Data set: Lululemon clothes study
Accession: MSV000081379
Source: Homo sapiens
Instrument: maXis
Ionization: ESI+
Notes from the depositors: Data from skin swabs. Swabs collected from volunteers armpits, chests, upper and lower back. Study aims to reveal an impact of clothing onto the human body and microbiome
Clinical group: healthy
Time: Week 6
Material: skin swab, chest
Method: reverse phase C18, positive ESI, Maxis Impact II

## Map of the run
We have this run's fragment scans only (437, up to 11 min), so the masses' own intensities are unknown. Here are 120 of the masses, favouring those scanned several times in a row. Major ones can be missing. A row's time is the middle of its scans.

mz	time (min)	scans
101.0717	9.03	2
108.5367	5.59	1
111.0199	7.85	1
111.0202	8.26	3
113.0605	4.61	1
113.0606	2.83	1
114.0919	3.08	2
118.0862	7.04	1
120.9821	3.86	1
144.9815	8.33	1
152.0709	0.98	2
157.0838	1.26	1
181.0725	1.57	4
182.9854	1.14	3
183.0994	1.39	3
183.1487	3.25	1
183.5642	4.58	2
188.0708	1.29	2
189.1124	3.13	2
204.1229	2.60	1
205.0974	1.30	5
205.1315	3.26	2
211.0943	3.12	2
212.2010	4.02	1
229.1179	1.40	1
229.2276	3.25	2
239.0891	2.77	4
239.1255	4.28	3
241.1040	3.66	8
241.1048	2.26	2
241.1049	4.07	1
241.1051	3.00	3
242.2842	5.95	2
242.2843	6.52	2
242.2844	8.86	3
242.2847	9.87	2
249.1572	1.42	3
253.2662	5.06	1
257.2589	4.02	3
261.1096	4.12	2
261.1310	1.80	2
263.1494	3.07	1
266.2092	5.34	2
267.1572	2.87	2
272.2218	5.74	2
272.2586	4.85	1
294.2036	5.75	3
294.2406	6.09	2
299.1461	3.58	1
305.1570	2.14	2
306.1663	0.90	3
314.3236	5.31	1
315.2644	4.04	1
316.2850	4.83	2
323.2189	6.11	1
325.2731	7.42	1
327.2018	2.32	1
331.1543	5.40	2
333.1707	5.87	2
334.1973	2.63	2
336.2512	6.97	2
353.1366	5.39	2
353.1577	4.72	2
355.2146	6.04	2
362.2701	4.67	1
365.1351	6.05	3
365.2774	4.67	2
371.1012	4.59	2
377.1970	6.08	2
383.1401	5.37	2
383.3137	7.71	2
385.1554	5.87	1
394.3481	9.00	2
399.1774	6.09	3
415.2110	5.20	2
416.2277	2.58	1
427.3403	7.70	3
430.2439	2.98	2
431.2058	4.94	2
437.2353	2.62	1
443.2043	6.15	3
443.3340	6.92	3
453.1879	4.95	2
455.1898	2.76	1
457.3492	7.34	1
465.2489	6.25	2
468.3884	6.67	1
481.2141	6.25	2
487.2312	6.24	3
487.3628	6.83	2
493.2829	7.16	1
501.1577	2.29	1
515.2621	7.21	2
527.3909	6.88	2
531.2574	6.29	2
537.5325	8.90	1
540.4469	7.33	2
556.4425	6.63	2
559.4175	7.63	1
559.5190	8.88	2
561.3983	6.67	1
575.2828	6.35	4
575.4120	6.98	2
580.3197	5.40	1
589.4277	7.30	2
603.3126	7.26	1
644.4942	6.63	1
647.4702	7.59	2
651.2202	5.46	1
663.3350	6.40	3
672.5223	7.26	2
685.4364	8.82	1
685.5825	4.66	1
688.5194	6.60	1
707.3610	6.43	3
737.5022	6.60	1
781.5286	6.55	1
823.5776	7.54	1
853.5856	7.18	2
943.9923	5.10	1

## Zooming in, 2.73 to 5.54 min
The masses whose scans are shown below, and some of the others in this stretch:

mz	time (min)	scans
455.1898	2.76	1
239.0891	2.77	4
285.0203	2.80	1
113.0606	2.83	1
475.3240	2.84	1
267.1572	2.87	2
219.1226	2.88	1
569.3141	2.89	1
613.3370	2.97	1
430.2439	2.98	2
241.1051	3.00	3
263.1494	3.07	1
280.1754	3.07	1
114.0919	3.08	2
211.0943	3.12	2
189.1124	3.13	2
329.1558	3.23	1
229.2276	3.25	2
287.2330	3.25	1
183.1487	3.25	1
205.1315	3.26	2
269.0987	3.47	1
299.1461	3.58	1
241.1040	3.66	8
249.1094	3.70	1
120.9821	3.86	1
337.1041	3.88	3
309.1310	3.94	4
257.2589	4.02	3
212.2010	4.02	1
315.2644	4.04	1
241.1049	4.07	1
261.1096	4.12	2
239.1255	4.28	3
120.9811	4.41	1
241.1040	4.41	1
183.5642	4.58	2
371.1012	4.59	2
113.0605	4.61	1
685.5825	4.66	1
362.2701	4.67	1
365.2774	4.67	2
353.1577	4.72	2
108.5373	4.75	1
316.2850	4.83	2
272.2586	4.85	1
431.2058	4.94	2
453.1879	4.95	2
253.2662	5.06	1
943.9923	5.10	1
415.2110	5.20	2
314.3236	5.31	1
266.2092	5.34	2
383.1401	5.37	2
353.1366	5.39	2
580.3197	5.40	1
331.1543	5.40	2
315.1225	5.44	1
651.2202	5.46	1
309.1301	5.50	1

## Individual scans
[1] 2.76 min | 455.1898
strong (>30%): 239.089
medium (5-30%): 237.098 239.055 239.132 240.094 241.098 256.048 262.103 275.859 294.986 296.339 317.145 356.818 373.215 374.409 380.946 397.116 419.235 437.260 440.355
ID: Likely Lactone G (AA-DEG), O=C1CCCCC(=O)OCCOCCO1 (C10H16O5, [2M+Na]+). This ion alone may not settle the call.
Annotated peaks:
- 237.098 C9H17O7+
- 317.145 C11H25O10+

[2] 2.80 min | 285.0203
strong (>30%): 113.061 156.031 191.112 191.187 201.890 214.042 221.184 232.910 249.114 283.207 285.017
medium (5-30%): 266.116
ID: Tentative composition C10H10ClN4O2S+. A better scan would help confirm this.

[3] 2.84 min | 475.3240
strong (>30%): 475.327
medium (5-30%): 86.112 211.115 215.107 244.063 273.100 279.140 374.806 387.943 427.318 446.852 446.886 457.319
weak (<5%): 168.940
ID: Tentative composition C24H44N4NaO4+. This ion alone may not settle the call.

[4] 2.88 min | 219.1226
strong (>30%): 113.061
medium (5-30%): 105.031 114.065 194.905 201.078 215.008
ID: Likely formula C10H18O5 ([M+H]+, ion C10H19O5+). A better scan would help confirm this.
Annotated peaks:
- 113.061 C6H9O2+

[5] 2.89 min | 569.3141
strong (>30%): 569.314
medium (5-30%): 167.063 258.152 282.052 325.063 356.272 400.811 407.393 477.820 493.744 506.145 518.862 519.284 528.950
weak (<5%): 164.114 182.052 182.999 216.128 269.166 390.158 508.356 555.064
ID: Tentative composition C24H50NaO13+. This ion alone may not settle the call.

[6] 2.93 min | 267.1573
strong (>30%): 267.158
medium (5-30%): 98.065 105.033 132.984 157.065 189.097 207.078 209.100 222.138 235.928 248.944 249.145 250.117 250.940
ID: Tentative composition C15H23O4+. A better scan would help confirm this.

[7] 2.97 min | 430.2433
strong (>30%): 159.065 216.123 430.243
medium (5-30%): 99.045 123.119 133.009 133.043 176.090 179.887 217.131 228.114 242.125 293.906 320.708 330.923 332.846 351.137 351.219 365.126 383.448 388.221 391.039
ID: Tentatively COC(=O)CCC(=O)OCCN1C(C)(C)CC(OC(=O)CCC(=O)OC)CC1(C)C (C21H35NO8, [M+H]+). A better scan would help confirm this.
Ranked candidates for C21H35NO8 [M+H]+:
- 0.62 COC(=O)CCC(=O)OCCN1C(C)(C)CC(OC(=O)CCC(=O)OC)CC1(C)C
- 0.38 something else
Annotated peaks:
- 99.045 C5H7O2+
- 159.065 C7H11O4+
- 176.090 C7H14NO4+
- 216.123 C10H18NO4+
- 242.125 C8H20NO7+
- 351.219 C20H31O5+
- 430.243 C21H36NO8+ (precursor)

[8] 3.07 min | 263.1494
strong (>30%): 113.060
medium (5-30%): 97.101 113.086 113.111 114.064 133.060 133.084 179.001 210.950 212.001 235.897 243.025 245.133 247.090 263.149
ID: Tentative composition C12H23O6+. A better scan would help confirm this.
Annotated peaks:
- 97.101 C7H13+
- 113.060 C6H9O2+
- 263.149 C12H23O6+ (precursor)

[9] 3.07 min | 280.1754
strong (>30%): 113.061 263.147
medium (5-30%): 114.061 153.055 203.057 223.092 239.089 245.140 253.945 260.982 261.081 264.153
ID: Tentative composition C12H26NO6+. A better scan would help confirm this.
Annotated peaks:
- 113.061 C6H9O2+
- 153.055 C8H9O3+
- 245.140 C12H21O5+
- 263.147 C12H23O6+

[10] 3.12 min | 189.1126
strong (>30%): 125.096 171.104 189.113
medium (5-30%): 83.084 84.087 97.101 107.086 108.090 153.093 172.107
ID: Putatively Azelaic acid (C9H16O4, [M+H]+): O=C(O)CCCCCCCC(=O)O Lipid shorthand: FA 9:1;O2.
Annotated peaks:
- 83.084 C6H11+
- 97.101 C7H13+
- 107.086 C8H11+
- 125.096 C8H13O+
- 171.104 C9H15O3+
- 189.113 C9H17O4+ (precursor)

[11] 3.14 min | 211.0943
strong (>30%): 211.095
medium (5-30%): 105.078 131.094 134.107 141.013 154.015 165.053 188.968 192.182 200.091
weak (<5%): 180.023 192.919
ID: Comes out with scan 10, and together they fit one molecule, C9H16O4, as [M+H]+ there and [M+Na]+ here. Going by this scan only: Tentative composition C11H15O4+. A better scan would help confirm this.

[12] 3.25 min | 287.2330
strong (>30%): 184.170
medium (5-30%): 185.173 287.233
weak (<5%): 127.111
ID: Likely carboxymethyl-dimethyl-[3-(octanoylamino)propyl]azanium, CCCCCCCC(=O)NCCC[N+](C)(C)CC(=O)[O-] (C15H30N2O3, [M+H]+). A better scan would help confirm this.
Ranked candidates for C15H30N2O3 [M+H]+:
- 0.72 carboxymethyl-dimethyl-[3-(octanoylamino)propyl]azanium, CCCCCCCC(=O)NCCC[N+](C)(C)CC(=O)[O-]
- 0.28 something else
Annotated peaks:
- 127.111 C8H15O+ from *C(=O)CCCCCCC
- 184.170 C11H22NO+ from *CCCNC(=O)CCCCCCC
- 287.233 C15H31N2O3+ (precursor)

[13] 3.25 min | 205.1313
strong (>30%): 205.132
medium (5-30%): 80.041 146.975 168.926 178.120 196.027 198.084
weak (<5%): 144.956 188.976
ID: Tentative composition C10H18N2NaO+. A better scan would help confirm this.

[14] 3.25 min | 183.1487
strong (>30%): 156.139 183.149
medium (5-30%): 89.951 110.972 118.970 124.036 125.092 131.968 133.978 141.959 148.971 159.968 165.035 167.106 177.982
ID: The ion is C10H19N2O+. A better scan would help confirm this. Some main peaks are unassigned, so the spectrum may be mixed.

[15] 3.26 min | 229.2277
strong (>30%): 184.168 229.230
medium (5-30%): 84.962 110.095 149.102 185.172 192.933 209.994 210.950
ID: The ion is C13H29N2O+. A better scan would help confirm this.

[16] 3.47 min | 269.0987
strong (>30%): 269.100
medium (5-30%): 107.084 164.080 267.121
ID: Tentative composition C11H18NaO6+. This ion alone may not settle the call.

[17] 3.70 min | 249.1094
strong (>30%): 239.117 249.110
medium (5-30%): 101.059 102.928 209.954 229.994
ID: Tentative composition C12H18NaO4+. This ion alone may not settle the call.

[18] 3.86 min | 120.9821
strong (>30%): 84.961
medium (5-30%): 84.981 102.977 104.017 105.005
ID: Likely calcium adduct ion: CaCH5O4+. A better scan would help confirm this.

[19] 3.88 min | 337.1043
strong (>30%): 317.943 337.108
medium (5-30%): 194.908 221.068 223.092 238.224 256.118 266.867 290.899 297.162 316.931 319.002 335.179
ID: Tentative composition C18H18NaO5+. This ion alone may not settle the call. Some main peaks are unassigned, so the spectrum may be mixed.

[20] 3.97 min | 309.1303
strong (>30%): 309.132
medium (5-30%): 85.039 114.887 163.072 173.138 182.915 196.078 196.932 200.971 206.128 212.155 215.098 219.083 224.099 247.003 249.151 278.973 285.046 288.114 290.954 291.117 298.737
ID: Precursor loses C6H10O4 to 163.072. Low-mass fragments fit 85.039 C3H5N2O+. Formula: undetermined. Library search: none.

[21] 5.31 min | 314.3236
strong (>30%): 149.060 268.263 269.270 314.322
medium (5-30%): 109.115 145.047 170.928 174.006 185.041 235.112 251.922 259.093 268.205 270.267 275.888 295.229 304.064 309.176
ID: Tentative composition C19H41N2O+. What was isolated is the M+1 isotope of that ion.

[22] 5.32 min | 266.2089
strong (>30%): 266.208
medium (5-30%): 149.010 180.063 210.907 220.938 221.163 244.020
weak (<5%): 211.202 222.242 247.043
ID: Tentative composition C14H29NNaO2+. This ion alone may not settle the call.

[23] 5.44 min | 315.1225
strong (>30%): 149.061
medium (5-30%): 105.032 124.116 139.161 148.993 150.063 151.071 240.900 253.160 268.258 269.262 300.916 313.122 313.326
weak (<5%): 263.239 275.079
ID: Tentatively Diethylene glycol dibenzoate, O=C(OCCOCCOC(=O)c1ccccc1)c1ccccc1 (C18H18O5, [M+H]+).
Ranked candidates for C18H18O5 [M+H]+:
- 0.56 Diethylene glycol dibenzoate, O=C(OCCOCCOC(=O)c1ccccc1)c1ccccc1
- 0.44 something else
Annotated peaks:
- 105.032 C7H5O+
- 149.061 C9H9O2+

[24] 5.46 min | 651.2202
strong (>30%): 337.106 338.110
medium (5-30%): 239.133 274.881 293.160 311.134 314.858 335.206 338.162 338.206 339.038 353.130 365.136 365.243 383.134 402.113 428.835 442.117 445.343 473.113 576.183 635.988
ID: Appears at about the same time as scan 23, and together they fit one molecule, C18H18O5, as [M+H]+ there and [2M+Na]+ here. The ion is then C36H36NaO10+.
Annotated peaks:
- 293.160 C13H25O7+
- 311.134 C12H23O9+
- 339.038 C14H11O10+

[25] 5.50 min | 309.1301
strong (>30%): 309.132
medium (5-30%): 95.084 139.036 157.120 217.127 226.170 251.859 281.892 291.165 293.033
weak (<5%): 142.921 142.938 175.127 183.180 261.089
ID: Tentative composition C14H22NaO6+. This ion alone may not settle the call.

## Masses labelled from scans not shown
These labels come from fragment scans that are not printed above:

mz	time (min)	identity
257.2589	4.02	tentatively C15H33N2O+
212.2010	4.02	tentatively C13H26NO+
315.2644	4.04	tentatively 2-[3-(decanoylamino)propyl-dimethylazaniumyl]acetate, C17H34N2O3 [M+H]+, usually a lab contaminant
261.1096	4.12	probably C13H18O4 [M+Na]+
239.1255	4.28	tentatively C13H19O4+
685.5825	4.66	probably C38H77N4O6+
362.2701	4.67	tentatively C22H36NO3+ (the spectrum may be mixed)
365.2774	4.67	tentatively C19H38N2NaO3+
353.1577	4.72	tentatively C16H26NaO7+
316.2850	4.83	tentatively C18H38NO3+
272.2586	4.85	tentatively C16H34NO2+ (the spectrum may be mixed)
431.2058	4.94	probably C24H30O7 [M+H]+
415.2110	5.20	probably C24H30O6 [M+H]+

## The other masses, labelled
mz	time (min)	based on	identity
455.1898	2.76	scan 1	likely Lactone G (AA-DEG), C10H16O5 [2M+Na]+, usually a lab contaminant
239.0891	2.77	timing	probably [M+Na]+ of the molecule that gives 455.1898 (likely Lactone G (AA-DEG)), usually a lab contaminant
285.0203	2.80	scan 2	tentatively C10H10ClN4O2S+
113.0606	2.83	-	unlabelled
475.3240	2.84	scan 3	tentatively C24H44N4NaO4+
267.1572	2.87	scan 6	tentatively C15H23O4+
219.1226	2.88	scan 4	probably C10H18O5 [M+H]+
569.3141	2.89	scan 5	tentatively C24H50NaO13+
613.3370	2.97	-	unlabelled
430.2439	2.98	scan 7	tentatively COC(=O)CCC(=O)OCCN1C(C)(C)CC(OC(=O)CCC(=O)OC)CC1(C)C, C21H35NO8 [M+H]+, usually a lab contaminant
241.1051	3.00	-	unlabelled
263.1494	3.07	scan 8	tentatively C12H23O6+
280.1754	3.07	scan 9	tentatively C12H26NO6+
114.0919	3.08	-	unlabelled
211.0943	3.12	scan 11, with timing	tentatively C11H15O4+, though it may just be [M+Na]+ of the molecule that gives 189.1124 (putatively Azelaic acid)
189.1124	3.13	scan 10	putatively Azelaic acid, C9H16O4 [M+H]+
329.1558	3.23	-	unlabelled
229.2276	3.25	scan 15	probably C13H29N2O+
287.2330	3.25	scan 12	likely carboxymethyl-dimethyl-[3-(octanoylamino)propyl]azanium, C15H30N2O3 [M+H]+, usually a lab contaminant
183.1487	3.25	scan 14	probably C10H19N2O+ (the spectrum may be mixed)
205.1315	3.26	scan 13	tentatively C10H18N2NaO+
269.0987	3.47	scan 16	tentatively C11H18NaO6+
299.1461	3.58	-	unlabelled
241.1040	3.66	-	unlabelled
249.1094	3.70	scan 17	tentatively C12H18NaO4+
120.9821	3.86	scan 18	probably a calcium adduct ion
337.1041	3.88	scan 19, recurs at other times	tentatively C18H18NaO5+ (the spectrum may be mixed) (perhaps background, or a peak's tail)
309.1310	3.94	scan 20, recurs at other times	unlabelled (perhaps background, or a peak's tail)
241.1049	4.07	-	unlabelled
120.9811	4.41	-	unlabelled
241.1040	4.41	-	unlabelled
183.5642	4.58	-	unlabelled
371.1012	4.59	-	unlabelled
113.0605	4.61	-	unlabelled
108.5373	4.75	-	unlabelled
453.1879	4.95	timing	probably [M+Na]+ of the molecule that gives 431.2058 (C24H30O7)
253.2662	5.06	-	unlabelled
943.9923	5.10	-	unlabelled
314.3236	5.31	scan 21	perhaps an isotope peak of C19H41N2O+
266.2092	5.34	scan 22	tentatively C14H29NNaO2+
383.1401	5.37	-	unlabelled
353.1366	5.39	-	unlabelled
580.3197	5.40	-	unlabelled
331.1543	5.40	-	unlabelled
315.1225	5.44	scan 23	tentatively Diethylene glycol dibenzoate, C18H18O5 [M+H]+, usually a lab contaminant
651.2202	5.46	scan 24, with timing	probably [2M+Na]+ of the molecule that gives 315.1225 (tentatively Diethylene glycol dibenzoate), usually a lab contaminant
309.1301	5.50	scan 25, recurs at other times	tentatively C14H22NaO6+ (perhaps background, or a peak's tail)

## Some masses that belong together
- At 2.76 min, 2 masses probably come from one molecule, likely Lactone G (AA-DEG) (C10H16O5), usually a lab contaminant: 455.1898 [2M+Na]+ and 239.0891 [M+Na]+.
- At 4.94 min, 2 masses probably come from one molecule, C24H30O7: 431.2058 [M+H]+ and 453.1879 [M+Na]+.
- At 5.44 min, 2 masses probably come from one molecule, tentatively Diethylene glycol dibenzoate (C18H18O5), usually a lab contaminant: 315.1225 [M+H]+ and 651.2202 [2M+Na]+.